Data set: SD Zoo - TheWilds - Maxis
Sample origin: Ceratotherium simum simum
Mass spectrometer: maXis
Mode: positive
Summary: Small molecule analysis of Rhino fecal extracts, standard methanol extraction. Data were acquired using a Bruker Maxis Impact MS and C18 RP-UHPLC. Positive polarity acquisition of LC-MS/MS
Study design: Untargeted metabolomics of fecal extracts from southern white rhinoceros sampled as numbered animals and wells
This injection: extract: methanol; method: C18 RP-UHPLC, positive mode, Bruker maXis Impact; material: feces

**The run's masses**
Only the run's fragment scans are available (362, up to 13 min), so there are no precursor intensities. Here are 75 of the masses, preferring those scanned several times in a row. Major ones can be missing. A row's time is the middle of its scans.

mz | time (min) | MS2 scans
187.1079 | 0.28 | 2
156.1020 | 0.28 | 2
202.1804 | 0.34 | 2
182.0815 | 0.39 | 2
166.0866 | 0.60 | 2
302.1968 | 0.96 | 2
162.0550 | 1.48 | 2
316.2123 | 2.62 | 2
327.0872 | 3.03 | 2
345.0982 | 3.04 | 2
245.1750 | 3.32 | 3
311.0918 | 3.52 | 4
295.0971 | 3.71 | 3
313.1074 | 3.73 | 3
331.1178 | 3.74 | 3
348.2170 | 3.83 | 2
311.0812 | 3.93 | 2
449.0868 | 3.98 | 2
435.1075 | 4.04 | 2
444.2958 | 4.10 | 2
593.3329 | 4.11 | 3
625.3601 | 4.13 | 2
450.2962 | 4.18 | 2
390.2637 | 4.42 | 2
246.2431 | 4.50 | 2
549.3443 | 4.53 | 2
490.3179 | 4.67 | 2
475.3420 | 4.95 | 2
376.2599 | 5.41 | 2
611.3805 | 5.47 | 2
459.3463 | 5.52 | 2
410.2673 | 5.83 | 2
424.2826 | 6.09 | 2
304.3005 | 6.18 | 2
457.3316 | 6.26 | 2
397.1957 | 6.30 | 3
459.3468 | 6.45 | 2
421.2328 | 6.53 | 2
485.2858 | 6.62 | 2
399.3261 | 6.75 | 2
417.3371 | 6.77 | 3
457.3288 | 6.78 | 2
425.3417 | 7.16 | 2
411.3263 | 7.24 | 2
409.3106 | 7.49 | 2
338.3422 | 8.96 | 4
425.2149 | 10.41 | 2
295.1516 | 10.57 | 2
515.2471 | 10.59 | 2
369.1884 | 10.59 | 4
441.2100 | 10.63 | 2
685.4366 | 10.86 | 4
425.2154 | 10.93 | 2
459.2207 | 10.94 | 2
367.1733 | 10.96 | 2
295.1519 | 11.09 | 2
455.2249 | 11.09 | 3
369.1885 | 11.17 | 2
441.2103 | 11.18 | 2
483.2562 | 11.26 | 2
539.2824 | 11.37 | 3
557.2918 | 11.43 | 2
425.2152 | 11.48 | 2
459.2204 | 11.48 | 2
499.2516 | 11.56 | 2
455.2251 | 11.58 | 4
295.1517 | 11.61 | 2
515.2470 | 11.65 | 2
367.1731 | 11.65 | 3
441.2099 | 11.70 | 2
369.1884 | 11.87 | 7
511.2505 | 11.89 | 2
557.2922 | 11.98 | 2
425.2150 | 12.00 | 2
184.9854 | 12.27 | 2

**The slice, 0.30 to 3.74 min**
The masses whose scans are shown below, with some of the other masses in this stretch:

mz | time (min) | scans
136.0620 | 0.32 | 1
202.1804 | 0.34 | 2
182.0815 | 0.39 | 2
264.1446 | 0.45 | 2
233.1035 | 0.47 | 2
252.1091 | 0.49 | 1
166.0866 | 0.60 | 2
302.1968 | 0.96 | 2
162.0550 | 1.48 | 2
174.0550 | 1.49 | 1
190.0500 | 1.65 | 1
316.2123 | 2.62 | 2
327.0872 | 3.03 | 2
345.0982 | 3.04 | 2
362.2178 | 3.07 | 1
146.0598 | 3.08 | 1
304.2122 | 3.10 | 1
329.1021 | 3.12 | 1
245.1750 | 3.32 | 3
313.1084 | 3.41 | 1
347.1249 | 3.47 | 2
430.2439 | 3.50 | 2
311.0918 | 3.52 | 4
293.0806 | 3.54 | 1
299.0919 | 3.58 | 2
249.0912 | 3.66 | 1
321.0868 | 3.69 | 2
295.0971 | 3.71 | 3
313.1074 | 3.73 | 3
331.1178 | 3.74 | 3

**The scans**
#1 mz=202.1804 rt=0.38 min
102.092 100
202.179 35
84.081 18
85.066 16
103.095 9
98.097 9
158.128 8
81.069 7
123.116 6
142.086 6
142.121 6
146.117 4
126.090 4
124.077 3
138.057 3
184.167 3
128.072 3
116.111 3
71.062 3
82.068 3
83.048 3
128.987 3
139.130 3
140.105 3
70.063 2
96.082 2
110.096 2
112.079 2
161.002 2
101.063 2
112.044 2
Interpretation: Composition C11H24NO2+; not identified further. This scan alone may not settle the call.
Ranked candidates for C11H23NO2 [M+H]+:
- 4-Hydroxy-1-(2-hydroxyethyl)-2,2,6,6-tetramethylpiperidine, CC1(C)CC(O)CC(C)(C)N1CCO (0.32)
- 1-(1-hydroxyethyl)-2,2,6,6-tetramethylpiperidin-4-ol, CC(O)N1C(C)(C)CC(O)CC1(C)C (0.03)
- other (0.65)
Assigned peaks:
- 84.081: C5H10N+ (C6H14O2 lost)
- 85.066: C5H9O+ (C6H15NO lost)
- 98.097: C6H12N+ (C5H12O2 lost)
- 102.092: C5H12NO+ (C6H12O lost)
- 123.116: C9H15+
- 202.179: C11H24NO2+ (precursor)

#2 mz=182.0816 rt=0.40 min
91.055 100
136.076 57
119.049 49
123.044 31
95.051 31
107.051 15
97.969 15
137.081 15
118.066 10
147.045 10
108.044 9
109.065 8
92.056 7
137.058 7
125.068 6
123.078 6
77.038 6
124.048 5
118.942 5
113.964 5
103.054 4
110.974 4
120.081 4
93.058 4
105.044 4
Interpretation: Likely Tyrosine, NC(Cc1ccc(O)cc1)C(=O)O (C9H11NO3, [M+H]+). Likely class: Carboxylic acids and derivatives.
Ranked candidates for C9H11NO3 [M+H]+:
- Tyrosine, NC(Cc1ccc(O)cc1)C(=O)O (0.88)
- other (0.12)
Assigned peaks:
- 77.038: C6H5+ phenyl
- 91.055: C7H7+ benzyl/tropylium
- 103.054: C8H7+ (CH5NO3 lost)
- 108.044: C6H6NO+ (C3H6O2 lost)
- 109.065: C7H9O+ (*Cc1ccc(O)cc1)
- 119.049: C8H7O+ (CH5NO2 lost)
- 120.081: C8H10N+ phenylalanine immonium
- 136.076: C8H10NO+ tyrosine immonium
- 147.045: C9H7O2+ (H2O + NH3 lost)

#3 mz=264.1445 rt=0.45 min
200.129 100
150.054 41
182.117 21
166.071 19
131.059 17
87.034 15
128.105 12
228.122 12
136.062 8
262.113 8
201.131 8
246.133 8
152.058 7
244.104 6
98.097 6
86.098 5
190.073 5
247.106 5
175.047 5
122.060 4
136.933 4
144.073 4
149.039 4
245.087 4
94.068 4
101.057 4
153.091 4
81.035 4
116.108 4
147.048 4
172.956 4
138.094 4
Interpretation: Composition C11H22NO6+; not identified further. This scan alone may not settle the call.
Assigned peaks:
- 98.097: C6H12N+ (C5H10O6 lost)
- 122.060: C7H8NO+
- 136.062: C4H10NO4+ (C7H12O2 lost)
- 150.054: C8H8NO2+
- 153.091: C9H13O2+
- 166.071: C5H12NO5+ (C6H10O lost)
- 200.129: C10H18NO3+ (CH2O2 + H2O lost)

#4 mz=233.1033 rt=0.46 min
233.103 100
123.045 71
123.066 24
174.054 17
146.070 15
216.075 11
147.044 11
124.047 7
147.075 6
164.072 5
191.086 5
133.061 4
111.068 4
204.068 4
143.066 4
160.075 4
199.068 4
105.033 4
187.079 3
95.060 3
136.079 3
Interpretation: Ion formula probably C11H13N4O2+. This spectrum alone may not be enough to confirm it.
Ranked candidates for C11H12N4O2 [M+H]+:
- 5-[(2,4-diaminopyrimidin-5-yl)methyl]benzene-1,3-diol, Nc1ncc(Cc2cc(O)cc(O)c2)c(N)n1 (0.33)
- 4-[(2,4-diaminopyrimidin-5-yl)methyl]benzene-1,2-diol, Nc1ncc(Cc2ccc(O)c(O)c2)c(N)n1 (0.07)
- other (0.60)
Assigned peaks:
- 95.060: C5H7N2+ (C6H6N2O2 lost)
- 123.066: C5H7N4+ (C6H6O2 lost)
- 147.044: C9H7O2+ (C2H6N4 lost)
- 174.054: C8H6N4O+•
- 233.103: C11H13N4O2+ (precursor)

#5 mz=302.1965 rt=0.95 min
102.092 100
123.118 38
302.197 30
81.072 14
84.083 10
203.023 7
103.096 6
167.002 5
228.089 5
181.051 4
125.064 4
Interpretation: Ion formula probably C15H28NO5+. This scan alone may not settle the call.
Assigned peaks:
- 102.092: C5H12NO+
- 302.197: C15H28NO5+ (precursor)

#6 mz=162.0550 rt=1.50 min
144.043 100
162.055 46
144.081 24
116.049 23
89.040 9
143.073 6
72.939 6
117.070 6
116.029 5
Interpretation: Composition C9H8NO2+; not identified further. This scan alone may not settle the call.

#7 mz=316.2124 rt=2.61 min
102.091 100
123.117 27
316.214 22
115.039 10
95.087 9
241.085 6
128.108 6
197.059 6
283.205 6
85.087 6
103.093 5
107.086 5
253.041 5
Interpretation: Ion C16H30NO5+, likely [M+H]+ of C16H29NO5; structure open.
Ranked candidates for C16H29NO5 [M+H]+:
- COC(=O)CCC(=O)OCCN1C(C)(C)CC(O)CC1(C)C (0.11)
- CC1(C)CC(OC(=O)CCCC(=O)O)CC(C)(C)N1CCO (in silico) (0.03)
- COC(=O)CCC(=O)OC1CC(C)(C)N(CCO)C(C)(C)C1 (in silico) (0.03)
- other (0.83)
Assigned peaks:
- 95.087: C7H11+
- 102.091: C5H12NO+
- 107.086: C8H11+
- 115.039: C5H7O3+
- 123.117: C9H15+ (C7H15NO5 lost)
- 316.214: C16H30NO5+ (precursor)

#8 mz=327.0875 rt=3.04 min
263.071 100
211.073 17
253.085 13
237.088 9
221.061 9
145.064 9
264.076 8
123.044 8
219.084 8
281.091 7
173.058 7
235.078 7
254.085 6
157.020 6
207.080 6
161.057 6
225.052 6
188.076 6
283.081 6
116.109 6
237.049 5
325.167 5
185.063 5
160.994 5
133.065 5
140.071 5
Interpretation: Ion formula probably C18H15O6+.
Assigned peaks:
- 133.065: C9H9O+ (C9H6O5 lost)
- 207.080: C15H11O+ (C3H4O5 lost)
- 263.071: C17H11O3+ (CH2O2 + H2O lost)

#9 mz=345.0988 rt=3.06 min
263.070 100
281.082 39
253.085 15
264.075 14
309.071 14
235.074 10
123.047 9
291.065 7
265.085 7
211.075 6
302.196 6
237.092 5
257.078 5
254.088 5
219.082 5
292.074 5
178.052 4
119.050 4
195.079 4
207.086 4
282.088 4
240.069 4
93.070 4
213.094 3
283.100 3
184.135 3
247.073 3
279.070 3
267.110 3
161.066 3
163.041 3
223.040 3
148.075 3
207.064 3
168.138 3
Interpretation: Ion formula probably C18H17O7+.
Assigned peaks:
- 119.050: C8H7O+
- 219.082: C16H11O+ (C2H6O6 lost)
- 237.092: C16H13O2+ (C2H4O5 lost)
- 263.070: C17H11O3+
- 281.082: C17H13O4+ (CH2O2 + H2O lost)
- 291.065: C18H11O4+ (3 H2O lost)

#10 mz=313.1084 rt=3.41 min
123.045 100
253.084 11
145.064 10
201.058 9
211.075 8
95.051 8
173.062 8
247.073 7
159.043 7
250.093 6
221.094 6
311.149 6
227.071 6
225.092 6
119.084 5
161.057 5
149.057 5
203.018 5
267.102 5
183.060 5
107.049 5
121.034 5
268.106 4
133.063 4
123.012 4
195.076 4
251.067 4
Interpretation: Ion C18H17O5+, likely [M+H]+ of C18H16O5; structure open. This scan alone may not settle the call.
Assigned peaks:
- 107.049: C7H7O+
- 211.075: C14H11O2+ (C4H6O3 lost)
- 225.092: C15H13O2+ (C3H4O3 lost)
- 227.071: C14H11O3+ (C4H6O2 lost)
- 267.102: C17H15O3+ (CH2O2 lost)

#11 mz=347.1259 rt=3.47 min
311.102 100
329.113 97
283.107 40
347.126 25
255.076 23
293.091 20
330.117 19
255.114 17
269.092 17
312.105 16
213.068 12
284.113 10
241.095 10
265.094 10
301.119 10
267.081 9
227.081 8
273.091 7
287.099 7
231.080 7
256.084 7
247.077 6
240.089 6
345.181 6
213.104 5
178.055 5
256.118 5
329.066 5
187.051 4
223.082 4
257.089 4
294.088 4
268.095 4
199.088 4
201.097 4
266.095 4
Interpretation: Ion C17H19N2O6+, likely [M+H]+ of C17H18N2O6; structure open.
Ranked candidates for C17H18N2O6 [M+H]+:
- O=Cc1cc(CCC(=O)O)c(Cc2[nH]c(C=O)cc2CCC(=O)O)[nH]1 (0.20)
- other (0.80)
Assigned peaks:
- 187.051: C10H7N2O2+ (C7H12O4 lost)
- 241.095: C11H15NO5+•
- 255.076: C14H11N2O3+ (C3H8O3 lost)
- 255.114: C15H15N2O2+ (C2H4O4 lost)
- 269.092: C15H13N2O3+ (C2H6O3 lost)
- 283.107: C13H17NO6+•
- 301.119: C16H17N2O4+ (CH2O2 lost)
- 329.113: C17H17N2O5+ (H2O lost)
- 347.126: C17H19N2O6+ (precursor)

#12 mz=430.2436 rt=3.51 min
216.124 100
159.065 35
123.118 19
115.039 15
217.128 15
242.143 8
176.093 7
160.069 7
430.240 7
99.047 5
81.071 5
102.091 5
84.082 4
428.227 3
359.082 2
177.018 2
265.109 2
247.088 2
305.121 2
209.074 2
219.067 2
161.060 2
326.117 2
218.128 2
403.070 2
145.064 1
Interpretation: Likely COC(=O)CCC(=O)OCCN1C(C)(C)CC(OC(=O)CCC(=O)OC)CC1(C)C (C21H35NO8, [M+H]+). Likely class: Carboxylic acids and derivatives.
Ranked candidates for C21H35NO8 [M+H]+:
- COC(=O)CCC(=O)OCCN1C(C)(C)CC(OC(=O)CCC(=O)OC)CC1(C)C (0.78)
- other (0.22)
Assigned peaks:
- 81.071: C6H9+
- 102.091: C5H12NO+
- 115.039: C5H7O3+ (*C(=O)CCC(=O)OC)
- 123.118: C9H15+
- 159.065: C7H11O4+ (*CCOC(=O)CCC(=O)OC)
- 216.124: C10H18NO4+
- 430.240: C21H36NO8+ (precursor)

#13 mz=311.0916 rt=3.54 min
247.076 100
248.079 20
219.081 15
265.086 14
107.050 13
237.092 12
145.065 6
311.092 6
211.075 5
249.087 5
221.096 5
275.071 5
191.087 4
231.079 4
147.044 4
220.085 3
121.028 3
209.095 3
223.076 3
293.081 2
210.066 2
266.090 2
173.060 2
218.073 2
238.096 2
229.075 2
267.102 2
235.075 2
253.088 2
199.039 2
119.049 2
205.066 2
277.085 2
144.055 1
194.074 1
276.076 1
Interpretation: Ion C18H15O5+, likely [M+H]+ of C18H14O5; structure open.
Assigned peaks:
- 107.050: C7H7O+
- 145.065: C10H9O+ (C8H6O4 lost)
- 191.087: C15H11+ (C3H4O5 lost)
- 211.075: C14H11O2+ (C4H4O3 lost)
- 219.081: C16H11O+ (C2H4O4 lost)
- 221.096: C16H13O+ (C2H2O4 lost)
- 237.092: C16H13O2+ (C2H2O3 lost)
- 247.076: C17H11O2+ (CH2O2 + H2O lost)
- 265.086: C17H13O3+ (CH2O2 lost)
- 275.071: C18H11O3+ (2 H2O lost)
- 311.092: C18H15O5+ (precursor)

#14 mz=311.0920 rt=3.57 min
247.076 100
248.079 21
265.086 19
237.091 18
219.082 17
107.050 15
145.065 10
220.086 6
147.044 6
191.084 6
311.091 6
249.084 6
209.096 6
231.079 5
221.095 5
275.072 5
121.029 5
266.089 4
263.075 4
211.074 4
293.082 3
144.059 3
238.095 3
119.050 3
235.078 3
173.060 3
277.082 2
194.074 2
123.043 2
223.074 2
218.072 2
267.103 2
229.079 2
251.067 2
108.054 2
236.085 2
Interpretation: Ion C18H15O5+, likely [M+H]+ of C18H14O5; structure open.
Assigned peaks:
- 107.050: C7H7O+
- 121.029: C7H5O2+ (C11H10O3 lost)
- 145.065: C10H9O+ (C8H6O4 lost)
- 147.044: C9H7O2+ (C9H8O3 lost)
- 209.096: C15H13O+ (C3H2O4 lost)
- 219.082: C16H11O+ (C2H4O4 lost)
- 237.091: C16H13O2+ (C2H2O3 lost)
- 247.076: C17H11O2+ (CH2O2 + H2O lost)
- 265.086: C17H13O3+ (CH2O2 lost)
- 275.072: C18H11O3+ (2 H2O lost)
- 311.091: C18H15O5+ (precursor)

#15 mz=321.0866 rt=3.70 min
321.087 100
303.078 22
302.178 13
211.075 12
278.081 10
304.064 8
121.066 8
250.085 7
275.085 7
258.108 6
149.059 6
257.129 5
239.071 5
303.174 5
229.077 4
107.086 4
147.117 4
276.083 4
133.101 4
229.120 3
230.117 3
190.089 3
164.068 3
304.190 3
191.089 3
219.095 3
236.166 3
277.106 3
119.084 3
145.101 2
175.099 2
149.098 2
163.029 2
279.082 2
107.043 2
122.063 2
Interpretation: Composition C18H13N2O4+; not identified further. This scan alone may not settle the call.

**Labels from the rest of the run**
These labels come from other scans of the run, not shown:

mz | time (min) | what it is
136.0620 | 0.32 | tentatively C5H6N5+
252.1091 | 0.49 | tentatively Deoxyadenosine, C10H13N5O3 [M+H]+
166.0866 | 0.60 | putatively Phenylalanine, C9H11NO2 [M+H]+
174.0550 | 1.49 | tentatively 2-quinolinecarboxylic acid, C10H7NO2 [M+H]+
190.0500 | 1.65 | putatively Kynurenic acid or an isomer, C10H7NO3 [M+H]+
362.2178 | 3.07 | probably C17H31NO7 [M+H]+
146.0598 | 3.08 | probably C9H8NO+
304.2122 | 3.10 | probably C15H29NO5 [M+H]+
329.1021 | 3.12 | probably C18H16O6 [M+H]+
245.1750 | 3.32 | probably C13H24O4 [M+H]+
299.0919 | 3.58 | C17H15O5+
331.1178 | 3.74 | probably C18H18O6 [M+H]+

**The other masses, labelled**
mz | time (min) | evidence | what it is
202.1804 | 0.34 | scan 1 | probably C11H24NO2+
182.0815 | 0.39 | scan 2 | likely Tyrosine, C9H11NO3 [M+H]+
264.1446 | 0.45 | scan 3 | probably C11H22NO6+
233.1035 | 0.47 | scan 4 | tentatively C11H13N4O2+
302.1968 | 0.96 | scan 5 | tentatively C15H28NO5+
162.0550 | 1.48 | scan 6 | probably C9H8NO2+
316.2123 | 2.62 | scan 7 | probably C16H29NO5 [M+H]+
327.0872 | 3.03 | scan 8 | tentatively C18H15O6+
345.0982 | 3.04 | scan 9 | tentatively C18H17O7+
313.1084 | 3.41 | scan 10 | probably C18H16O5 [M+H]+
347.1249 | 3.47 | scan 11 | probably C17H18N2O6 [M+H]+
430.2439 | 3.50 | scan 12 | likely COC(=O)CCC(=O)OCCN1C(C)(C)CC(OC(=O)CCC(=O)OC)CC1(C)C, C21H35NO8 [M+H]+, usually a lab contaminant
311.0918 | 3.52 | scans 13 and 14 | probably C18H14O5 [M+H]+
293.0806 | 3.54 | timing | probably [M+H-H2O]+ of the molecule that gives 311.0918 (C18H14O5)
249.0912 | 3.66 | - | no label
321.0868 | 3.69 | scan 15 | probably C18H13N2O4+
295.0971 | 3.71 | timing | probably [M+H-2H2O]+ of the molecule that gives 331.1178 (C18H18O6)
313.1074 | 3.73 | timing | probably [M+H-H2O]+ of the molecule that gives 331.1178 (C18H18O6)

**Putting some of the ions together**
- At 3.52 min, 2 masses probably come from one molecule, C18H14O5: 311.0918 [M+H]+ and 293.0806 [M+H-H2O]+.
- At 3.74 min, 3 masses probably come from one molecule, C18H18O6: 331.1178 [M+H]+, 313.1074 [M+H-H2O]+ and 295.0971 [M+H-2H2O]+.